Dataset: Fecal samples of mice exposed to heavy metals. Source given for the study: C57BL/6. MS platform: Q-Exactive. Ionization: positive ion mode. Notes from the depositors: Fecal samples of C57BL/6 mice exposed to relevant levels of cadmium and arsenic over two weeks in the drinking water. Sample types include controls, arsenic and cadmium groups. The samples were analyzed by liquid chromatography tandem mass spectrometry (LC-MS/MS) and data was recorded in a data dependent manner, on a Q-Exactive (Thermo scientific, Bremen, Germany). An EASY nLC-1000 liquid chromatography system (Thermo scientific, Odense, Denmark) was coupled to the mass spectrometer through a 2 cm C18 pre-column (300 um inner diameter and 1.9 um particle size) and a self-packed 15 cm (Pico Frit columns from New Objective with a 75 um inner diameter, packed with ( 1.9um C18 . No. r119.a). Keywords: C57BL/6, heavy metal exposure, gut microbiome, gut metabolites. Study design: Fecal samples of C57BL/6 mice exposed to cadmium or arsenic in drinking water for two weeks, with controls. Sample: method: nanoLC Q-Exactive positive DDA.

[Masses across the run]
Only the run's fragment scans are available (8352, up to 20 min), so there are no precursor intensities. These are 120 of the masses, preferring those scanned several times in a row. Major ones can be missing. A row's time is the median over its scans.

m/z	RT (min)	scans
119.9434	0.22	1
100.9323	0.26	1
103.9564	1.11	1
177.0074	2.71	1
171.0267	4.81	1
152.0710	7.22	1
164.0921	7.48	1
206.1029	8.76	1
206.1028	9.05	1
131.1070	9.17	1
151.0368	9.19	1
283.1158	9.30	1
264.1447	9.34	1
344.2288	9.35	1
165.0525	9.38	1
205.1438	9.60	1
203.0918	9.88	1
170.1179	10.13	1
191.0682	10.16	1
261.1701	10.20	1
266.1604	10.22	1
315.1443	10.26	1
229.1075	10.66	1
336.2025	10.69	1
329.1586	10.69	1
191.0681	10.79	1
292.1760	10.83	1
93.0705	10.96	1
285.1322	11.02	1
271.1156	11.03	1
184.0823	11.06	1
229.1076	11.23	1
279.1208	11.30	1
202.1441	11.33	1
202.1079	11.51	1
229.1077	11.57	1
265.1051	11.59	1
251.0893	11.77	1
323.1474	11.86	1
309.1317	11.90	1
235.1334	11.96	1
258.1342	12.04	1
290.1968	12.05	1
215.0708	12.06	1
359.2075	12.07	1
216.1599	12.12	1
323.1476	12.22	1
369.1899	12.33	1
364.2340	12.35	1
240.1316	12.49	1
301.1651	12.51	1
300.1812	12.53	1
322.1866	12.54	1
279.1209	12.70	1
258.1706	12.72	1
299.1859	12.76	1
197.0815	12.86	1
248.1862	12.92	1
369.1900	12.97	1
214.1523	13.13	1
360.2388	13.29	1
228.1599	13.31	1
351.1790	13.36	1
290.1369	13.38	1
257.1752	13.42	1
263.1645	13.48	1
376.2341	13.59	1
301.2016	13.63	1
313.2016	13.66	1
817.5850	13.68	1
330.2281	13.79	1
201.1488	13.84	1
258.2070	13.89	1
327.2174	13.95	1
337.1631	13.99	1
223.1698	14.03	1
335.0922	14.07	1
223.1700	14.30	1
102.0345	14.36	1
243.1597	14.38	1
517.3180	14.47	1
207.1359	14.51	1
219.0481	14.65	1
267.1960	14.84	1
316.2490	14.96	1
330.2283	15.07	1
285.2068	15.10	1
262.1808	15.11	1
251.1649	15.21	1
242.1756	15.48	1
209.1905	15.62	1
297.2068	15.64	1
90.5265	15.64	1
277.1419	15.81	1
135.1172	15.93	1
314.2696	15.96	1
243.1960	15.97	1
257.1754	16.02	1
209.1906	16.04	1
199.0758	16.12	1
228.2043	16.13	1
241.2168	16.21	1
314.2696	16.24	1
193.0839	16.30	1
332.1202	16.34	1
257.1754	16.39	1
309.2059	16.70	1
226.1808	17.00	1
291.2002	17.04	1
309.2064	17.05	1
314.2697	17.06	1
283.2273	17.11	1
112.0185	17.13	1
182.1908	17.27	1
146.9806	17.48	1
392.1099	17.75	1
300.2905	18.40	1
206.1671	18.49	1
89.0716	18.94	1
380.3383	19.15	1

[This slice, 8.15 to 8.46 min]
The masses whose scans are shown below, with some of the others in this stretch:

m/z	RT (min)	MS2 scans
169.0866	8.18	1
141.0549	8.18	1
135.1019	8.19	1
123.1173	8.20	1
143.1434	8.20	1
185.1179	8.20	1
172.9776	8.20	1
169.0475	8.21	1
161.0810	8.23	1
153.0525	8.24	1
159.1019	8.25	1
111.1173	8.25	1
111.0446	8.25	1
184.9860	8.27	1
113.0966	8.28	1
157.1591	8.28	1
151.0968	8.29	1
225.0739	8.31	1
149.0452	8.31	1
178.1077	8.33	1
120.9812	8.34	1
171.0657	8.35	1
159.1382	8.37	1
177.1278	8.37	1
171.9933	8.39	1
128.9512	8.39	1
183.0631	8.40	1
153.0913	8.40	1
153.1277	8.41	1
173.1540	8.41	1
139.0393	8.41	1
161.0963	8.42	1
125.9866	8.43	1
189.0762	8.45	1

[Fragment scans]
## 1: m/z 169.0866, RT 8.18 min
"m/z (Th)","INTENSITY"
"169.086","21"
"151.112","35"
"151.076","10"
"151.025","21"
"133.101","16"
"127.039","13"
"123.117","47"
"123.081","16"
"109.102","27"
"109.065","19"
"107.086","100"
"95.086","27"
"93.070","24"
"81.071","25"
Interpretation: Likely formula C9H12O3 ([M+H]+, ion C9H13O3+).
Peak assignments: 81.071 = C6H9+ loss of C3H4O3; 93.070 = C7H9+ loss of C2H4O3; 95.086 = C7H11+ loss of C2H2O3; 107.086 = C8H11+ loss of CH2O3; 109.065 = C7H9O+ loss of C2H4O2; 127.039 = C6H7O3+ loss of C3H6; 151.076 = C9H11O2+ loss of H2O; 169.086 = C9H13O3+ (precursor)

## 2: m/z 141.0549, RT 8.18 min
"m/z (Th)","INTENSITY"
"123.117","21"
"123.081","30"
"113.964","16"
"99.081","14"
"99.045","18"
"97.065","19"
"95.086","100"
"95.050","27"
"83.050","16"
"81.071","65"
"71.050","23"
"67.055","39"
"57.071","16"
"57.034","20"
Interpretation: Ion formula C7H9O3+; adduct and structure open.
Peak assignments: 57.034 = C3H5O+ loss of C4H4O2; 57.071 = C4H9+ loss of C3O3; 67.055 = C5H7+ loss of C2H2O3; 71.050 = C4H7O+ loss of C3H2O2; 83.050 = C5H7O+ loss of C2H2O2; 95.050 = C6H7O+ loss of CH2O2; 97.065 = C6H9O+ loss of CO2; 99.045 = C5H7O2+ loss of C2H2O

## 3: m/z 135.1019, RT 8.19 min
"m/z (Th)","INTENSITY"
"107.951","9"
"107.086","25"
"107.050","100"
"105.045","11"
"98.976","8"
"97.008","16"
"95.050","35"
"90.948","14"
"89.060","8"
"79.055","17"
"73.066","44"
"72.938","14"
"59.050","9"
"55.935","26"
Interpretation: Likely formula C6H14O3 ([M+H]+, ion C6H15O3+). Much of the strong signal is not assigned to this ion.

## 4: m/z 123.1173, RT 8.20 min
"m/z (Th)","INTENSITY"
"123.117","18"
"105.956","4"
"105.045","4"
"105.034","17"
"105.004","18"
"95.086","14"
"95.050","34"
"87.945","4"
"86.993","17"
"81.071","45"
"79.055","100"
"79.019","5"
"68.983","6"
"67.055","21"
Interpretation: Ion formula C9H15+; adduct and structure open. This scan alone may not settle the call.
Peak assignments: 67.055 = C5H7+ loss of C4H8; 79.055 = C6H7+ loss of C3H8; 81.071 = C6H9+ loss of C3H6; 95.086 = C7H11+ loss of C2H4; 123.117 = C9H15+ (precursor)

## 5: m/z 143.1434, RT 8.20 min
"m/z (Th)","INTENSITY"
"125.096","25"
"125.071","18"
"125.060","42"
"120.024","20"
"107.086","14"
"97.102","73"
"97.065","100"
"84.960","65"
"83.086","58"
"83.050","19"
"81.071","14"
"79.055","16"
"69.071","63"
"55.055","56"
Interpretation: Likely formula C9H18O ([M+H]+, ion C9H19O+). Much of the strong signal is not assigned to this ion.

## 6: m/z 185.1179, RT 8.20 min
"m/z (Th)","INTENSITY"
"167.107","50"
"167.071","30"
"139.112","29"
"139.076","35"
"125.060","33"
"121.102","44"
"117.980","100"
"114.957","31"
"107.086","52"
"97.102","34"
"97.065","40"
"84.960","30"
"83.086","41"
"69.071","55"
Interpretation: Likely formula C10H16O3 ([M+H]+, ion C10H17O3+).
Peak assignments: 69.071 = C5H9+; 83.086 = C6H11+; 97.065 = C6H9O+ loss of C4H8O2; 97.102 = C7H13+ loss of C3H4O3; 107.086 = C8H11+ loss of C2H6O3; 121.102 = C9H13+ loss of CH2O2 + H2O; 125.060 = C7H9O2+ loss of C3H8O; 139.076 = C8H11O2+ loss of C2H6O; 139.112 = C9H15O+ loss of CH2O2; 167.107 = C10H15O2+ loss of H2O

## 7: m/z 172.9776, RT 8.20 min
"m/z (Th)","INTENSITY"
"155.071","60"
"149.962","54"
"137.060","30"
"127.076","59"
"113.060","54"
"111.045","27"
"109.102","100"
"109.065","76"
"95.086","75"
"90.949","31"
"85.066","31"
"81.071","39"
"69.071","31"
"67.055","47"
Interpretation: Formula: undetermined. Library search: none.

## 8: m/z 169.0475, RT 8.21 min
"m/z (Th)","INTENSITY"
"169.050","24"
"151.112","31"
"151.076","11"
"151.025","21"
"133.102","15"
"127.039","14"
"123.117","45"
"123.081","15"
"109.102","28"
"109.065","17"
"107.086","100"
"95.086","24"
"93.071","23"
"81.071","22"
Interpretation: Best ion formula, uncertain: C6H10NaO4+. This ion alone may not settle the call. Much of the strong signal is not assigned to this ion.

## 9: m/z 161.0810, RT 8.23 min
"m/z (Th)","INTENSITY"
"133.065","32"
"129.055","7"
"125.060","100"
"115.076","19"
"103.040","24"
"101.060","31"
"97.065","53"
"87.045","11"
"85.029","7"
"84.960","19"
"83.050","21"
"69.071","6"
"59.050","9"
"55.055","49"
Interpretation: Likely formula C7H12O4 ([M+H]+, ion C7H13O4+).
Peak assignments: 55.055 = C4H7+; 59.050 = C3H7O+; 69.071 = C5H9+ loss of C2H4O4; 83.050 = C5H7O+ loss of C2H6O3; 85.029 = C4H5O2+ loss of C3H8O2; 87.045 = C4H7O2+ loss of C3H6O2; 97.065 = C6H9O+ loss of CH2O2 + H2O; 101.060 = C5H9O2+ loss of C2H4O2; 103.040 = C4H7O3+ loss of C3H6O; 115.076 = C6H11O2+ loss of CH2O2; 125.060 = C7H9O2+ loss of 2 H2O; 129.055 = C6H9O3+ loss of CH4O

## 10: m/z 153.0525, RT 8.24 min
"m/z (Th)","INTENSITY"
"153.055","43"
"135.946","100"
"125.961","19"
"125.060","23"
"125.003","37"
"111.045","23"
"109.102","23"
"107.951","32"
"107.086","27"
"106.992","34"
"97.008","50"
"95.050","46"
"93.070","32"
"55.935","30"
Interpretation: Best ion formula, uncertain: C6H10NaO3+. This ion alone may not settle the call. Much of the strong signal is not assigned to this ion.

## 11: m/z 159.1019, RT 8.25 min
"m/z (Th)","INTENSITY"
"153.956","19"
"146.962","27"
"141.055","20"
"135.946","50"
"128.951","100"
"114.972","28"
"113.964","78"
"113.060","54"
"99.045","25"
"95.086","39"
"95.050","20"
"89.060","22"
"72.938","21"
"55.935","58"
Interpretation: Likely formula C8H14O3 ([M+H]+, ion C8H15O3+). Much of the strong signal is not assigned to this ion.

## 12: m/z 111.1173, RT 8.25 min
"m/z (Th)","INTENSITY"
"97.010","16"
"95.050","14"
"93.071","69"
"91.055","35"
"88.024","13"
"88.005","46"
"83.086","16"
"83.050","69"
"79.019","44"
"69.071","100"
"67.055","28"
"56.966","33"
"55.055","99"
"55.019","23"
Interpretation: Ion formula C8H15+; adduct and structure open.

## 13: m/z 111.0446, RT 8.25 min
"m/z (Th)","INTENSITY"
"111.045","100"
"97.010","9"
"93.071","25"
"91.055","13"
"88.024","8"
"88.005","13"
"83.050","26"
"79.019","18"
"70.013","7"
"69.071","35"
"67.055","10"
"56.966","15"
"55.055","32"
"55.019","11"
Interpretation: Best ion formula, uncertain: C6H7O2+. Possibly formed in the source.

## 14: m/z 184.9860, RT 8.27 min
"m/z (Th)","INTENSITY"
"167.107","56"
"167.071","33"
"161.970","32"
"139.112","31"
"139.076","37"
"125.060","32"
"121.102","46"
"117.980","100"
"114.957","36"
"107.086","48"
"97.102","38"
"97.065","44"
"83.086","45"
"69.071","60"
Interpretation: Reads as inorganic or metal-containing ion. This scan alone may not settle the call.

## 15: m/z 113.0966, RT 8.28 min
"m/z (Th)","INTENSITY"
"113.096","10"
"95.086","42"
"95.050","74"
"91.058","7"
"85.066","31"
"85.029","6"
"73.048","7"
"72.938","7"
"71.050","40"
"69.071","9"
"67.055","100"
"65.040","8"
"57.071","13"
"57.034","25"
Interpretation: Likely formula C7H12O ([M+H]+, ion C7H13O+).
Possible structures for C7H12O [M+H]+ (probability): 0.08 4-Heptenal, CCC=CCCC=O; 0.04 1-Hepten-3-one, C=CC(=O)CCCC; 0.04 3-ethylpenta-1,4-dien-3-ol, C=CC(O)(C=C)CC; 0.03 1,6-Heptadien-4-ol, C=CCC(O)CC=C; 0.81 something else
Peak assignments: 57.034 = C3H5O+ loss of C4H8; 57.071 = C4H9+ loss of C3H4O; 65.040 = C5H5+; 67.055 = C5H7+ loss of C2H6O; 69.071 = C5H9+ loss of C2H4O; 71.050 = C4H7O+ loss of C3H6; 85.066 = C5H9O+ loss of C2H4; 95.086 = C7H11+ loss of H2O; 113.096 = C7H13O+ (precursor)

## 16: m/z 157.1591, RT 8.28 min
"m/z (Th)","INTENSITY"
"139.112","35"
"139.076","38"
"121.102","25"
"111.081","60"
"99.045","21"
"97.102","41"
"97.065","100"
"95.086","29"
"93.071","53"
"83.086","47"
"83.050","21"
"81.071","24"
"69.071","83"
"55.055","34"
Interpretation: Ion formula C10H21O+; adduct and structure open. Much of the strong signal is not assigned to this ion.

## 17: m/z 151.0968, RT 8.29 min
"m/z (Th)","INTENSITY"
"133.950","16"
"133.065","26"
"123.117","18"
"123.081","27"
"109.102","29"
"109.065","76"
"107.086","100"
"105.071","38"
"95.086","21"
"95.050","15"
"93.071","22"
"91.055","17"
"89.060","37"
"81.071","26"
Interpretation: Likely formula C6H14O4 ([M+H]+, ion C6H15O4+). Much of the strong signal is not assigned to this ion.

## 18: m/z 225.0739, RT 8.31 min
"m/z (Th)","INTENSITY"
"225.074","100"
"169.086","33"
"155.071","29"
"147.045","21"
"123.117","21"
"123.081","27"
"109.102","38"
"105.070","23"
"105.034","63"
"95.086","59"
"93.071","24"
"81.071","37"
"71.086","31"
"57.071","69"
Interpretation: Likely formula C9H14O5 ([M+Na]+, ion C9H14NaO5+).
Peak assignments: 57.071 = C4H9+; 71.086 = C5H11+; 81.071 = C6H9+; 93.071 = C7H9+; 95.086 = C7H11+; 105.034 = C7H5O+; 105.070 = C8H9+; 147.045 = C9H7O2+; 155.071 = C8H11O3+ loss of CH3NaO2; 225.074 = C9H14NaO5+ (precursor)

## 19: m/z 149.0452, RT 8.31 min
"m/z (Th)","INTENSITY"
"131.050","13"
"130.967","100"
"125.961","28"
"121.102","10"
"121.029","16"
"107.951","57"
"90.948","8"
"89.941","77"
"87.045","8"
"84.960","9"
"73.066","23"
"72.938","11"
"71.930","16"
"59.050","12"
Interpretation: By mass alone: 87.045 C4H7O2+, 73.066 C4H9O+, 59.050 C3H7O+. Formula: undetermined. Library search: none.

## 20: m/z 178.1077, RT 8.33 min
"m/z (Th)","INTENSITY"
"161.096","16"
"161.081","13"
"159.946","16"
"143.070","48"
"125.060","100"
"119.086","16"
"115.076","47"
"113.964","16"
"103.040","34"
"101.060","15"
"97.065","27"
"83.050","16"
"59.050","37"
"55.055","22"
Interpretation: Ion formula C7H16NO4+; adduct and structure open.
Peak assignments: 55.055 = C4H7+; 59.050 = C3H7O+; 83.050 = C5H7O+; 97.065 = C6H9O+; 101.060 = C5H9O2+ loss of C2H7NO2; 103.040 = C4H7O3+ loss of C3H9NO; 115.076 = C6H11O2+ loss of CH5NO2; 125.060 = C7H9O2+ loss of 2 H2O + NH3; 143.070 = C7H11O3+ loss of H2O + NH3; 161.081 = C7H13O4+ loss of NH3

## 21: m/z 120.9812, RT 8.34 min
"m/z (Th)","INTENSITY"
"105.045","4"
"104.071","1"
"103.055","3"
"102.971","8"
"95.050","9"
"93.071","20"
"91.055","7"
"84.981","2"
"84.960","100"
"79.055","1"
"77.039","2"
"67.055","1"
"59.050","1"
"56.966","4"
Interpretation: Reads as inorganic or metal-containing ion.

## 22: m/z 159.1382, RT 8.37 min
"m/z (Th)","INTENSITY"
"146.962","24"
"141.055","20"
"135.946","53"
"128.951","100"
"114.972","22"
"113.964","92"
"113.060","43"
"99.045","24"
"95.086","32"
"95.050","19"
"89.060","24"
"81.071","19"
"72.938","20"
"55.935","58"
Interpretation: Likely formula C9H18O2 ([M+H]+, ion C9H19O2+). Much of the strong signal is not assigned to this ion.

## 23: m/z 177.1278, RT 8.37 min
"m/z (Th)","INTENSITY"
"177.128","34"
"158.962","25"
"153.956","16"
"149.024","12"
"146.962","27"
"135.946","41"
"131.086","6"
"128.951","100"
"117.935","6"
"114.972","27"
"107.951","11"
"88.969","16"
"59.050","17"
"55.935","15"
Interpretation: Best ion formula, uncertain: C12H17O+. Possibly formed in the source. Much of the strong signal is not assigned to this ion.

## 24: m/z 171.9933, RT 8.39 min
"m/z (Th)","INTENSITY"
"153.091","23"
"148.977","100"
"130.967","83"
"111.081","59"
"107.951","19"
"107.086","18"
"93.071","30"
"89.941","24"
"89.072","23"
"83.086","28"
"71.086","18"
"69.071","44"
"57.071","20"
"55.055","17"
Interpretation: Formula: undetermined. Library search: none.

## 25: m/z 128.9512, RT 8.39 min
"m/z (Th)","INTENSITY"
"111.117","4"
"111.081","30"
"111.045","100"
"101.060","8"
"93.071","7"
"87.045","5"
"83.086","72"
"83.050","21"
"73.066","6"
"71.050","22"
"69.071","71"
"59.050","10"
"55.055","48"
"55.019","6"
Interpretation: Best ion formula, uncertain: C2H3Cl2O2+. The call may need more than this one scan. Much of the strong signal is not assigned to this ion.

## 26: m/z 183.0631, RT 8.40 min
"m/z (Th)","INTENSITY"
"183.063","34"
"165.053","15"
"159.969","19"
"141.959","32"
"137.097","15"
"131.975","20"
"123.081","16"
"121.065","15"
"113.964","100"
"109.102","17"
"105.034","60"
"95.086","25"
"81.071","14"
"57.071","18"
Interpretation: Ion formula C7H12NaO4+; adduct and structure open. This ion alone may not settle the call. Much of the strong signal is not assigned to this ion.

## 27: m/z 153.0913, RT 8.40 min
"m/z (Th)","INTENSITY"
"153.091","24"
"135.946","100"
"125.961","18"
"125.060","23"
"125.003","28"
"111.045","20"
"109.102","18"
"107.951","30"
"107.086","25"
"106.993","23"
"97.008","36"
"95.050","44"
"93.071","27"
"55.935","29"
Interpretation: Ion formula C9H13O2+; adduct and structure open. This ion alone may not settle the call. Much of the strong signal is not assigned to this ion.

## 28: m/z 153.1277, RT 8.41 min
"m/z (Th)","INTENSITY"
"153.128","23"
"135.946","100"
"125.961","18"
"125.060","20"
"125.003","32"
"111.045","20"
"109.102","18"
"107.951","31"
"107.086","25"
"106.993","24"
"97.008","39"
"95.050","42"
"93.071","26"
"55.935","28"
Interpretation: Likely formula C10H16O ([M+H]+, ion C10H17O+). Much of the strong signal is not assigned to this ion.

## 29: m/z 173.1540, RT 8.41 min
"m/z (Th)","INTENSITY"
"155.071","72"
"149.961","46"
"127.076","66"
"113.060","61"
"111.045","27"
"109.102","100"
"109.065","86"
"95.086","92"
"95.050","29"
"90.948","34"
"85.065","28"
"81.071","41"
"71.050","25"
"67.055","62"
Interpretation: Likely formula C10H20O2 ([M+H]+, ion C10H21O2+).

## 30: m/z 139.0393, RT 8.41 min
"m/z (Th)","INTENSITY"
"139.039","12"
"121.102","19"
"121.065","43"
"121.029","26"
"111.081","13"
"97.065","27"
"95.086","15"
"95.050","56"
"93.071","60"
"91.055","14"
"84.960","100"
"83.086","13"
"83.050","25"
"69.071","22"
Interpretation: Likely formula C7H6O3 ([M+H]+, ion C7H7O3+). Much of the strong signal is not assigned to this ion.

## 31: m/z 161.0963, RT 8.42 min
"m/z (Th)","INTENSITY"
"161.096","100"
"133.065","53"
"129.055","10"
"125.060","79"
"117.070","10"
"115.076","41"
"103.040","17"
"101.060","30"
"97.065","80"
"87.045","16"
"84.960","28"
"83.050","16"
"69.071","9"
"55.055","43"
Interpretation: Best ion formula, uncertain: C11H13O+.

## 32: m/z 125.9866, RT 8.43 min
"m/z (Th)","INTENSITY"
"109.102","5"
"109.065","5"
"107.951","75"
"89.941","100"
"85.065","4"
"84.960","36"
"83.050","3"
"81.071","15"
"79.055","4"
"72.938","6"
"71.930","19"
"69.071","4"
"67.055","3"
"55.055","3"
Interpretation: Reads as inorganic or metal-containing ion.

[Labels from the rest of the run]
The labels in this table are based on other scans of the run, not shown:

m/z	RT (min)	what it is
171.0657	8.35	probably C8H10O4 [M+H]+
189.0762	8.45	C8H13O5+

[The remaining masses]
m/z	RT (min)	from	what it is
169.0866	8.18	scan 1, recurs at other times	probably C9H12O3 [M+H]+ (perhaps background, or a peak's tail)
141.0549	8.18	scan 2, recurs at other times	C7H9O3+ (perhaps background, or a peak's tail)
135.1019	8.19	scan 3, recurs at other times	probably C6H14O3 [M+H]+ (the spectrum may be mixed) (perhaps background, or a peak's tail)
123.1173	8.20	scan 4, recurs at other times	probably C9H15+ (perhaps background, or a peak's tail)
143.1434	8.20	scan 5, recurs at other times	probably C9H18O [M+H]+ (the spectrum may be mixed) (perhaps background, or a peak's tail)
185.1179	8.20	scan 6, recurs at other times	probably C10H16O3 [M+H]+ (perhaps background, or a peak's tail)
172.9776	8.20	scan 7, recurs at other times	no label (perhaps background, or a peak's tail)
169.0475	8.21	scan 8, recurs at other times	tentatively C6H10NaO4+ (the spectrum may be mixed) (perhaps background, or a peak's tail)
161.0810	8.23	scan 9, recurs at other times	probably C7H12O4 [M+H]+ (perhaps background, or a peak's tail)
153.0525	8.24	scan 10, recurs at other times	tentatively C6H10NaO3+ (the spectrum may be mixed) (perhaps background, or a peak's tail)
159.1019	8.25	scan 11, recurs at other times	probably C8H14O3 [M+H]+ (the spectrum may be mixed) (perhaps background, or a peak's tail)
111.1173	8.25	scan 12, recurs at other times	probably C8H15+ (perhaps background, or a peak's tail)
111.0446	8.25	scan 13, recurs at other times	tentatively C6H7O2+ (perhaps background, or a peak's tail)
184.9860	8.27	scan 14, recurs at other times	probably an inorganic or metal-containing ion (perhaps background, or a peak's tail)
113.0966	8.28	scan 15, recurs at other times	probably C7H12O [M+H]+ (perhaps background, or a peak's tail)
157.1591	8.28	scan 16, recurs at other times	probably C10H21O+ (the spectrum may be mixed) (perhaps background, or a peak's tail)
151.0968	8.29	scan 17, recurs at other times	probably C6H14O4 [M+H]+ (the spectrum may be mixed) (perhaps background, or a peak's tail)
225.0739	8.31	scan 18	probably C9H14O5 [M+Na]+
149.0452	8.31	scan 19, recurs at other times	no label (perhaps background, or a peak's tail)
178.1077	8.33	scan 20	C7H16NO4+
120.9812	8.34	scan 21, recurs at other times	probably an inorganic or metal-containing ion (perhaps background, or a peak's tail)
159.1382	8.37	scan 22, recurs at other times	probably C9H18O2 [M+H]+ (the spectrum may be mixed) (perhaps background, or a peak's tail)
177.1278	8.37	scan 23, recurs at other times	tentatively C12H17O+ (the spectrum may be mixed) (perhaps background, or a peak's tail)
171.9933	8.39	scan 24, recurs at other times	no label (perhaps background, or a peak's tail)
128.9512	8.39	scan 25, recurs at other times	tentatively C2H3Cl2O2+ (the spectrum may be mixed) (perhaps background, or a peak's tail)
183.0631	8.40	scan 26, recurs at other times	probably C7H12NaO4+ (the spectrum may be mixed) (perhaps background, or a peak's tail)
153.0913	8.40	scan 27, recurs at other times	probably C9H13O2+ (the spectrum may be mixed) (perhaps background, or a peak's tail)
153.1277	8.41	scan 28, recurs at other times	probably C10H16O [M+H]+ (the spectrum may be mixed) (perhaps background, or a peak's tail)
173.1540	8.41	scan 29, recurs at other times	probably C10H20O2 [M+H]+ (perhaps background, or a peak's tail)
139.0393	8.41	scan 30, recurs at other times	probably C7H6O3 [M+H]+ (the spectrum may be mixed) (perhaps background, or a peak's tail)
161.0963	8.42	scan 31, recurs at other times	tentatively C11H13O+ (perhaps background, or a peak's tail)
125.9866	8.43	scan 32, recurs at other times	probably an inorganic or metal-containing ion (perhaps background, or a peak's tail)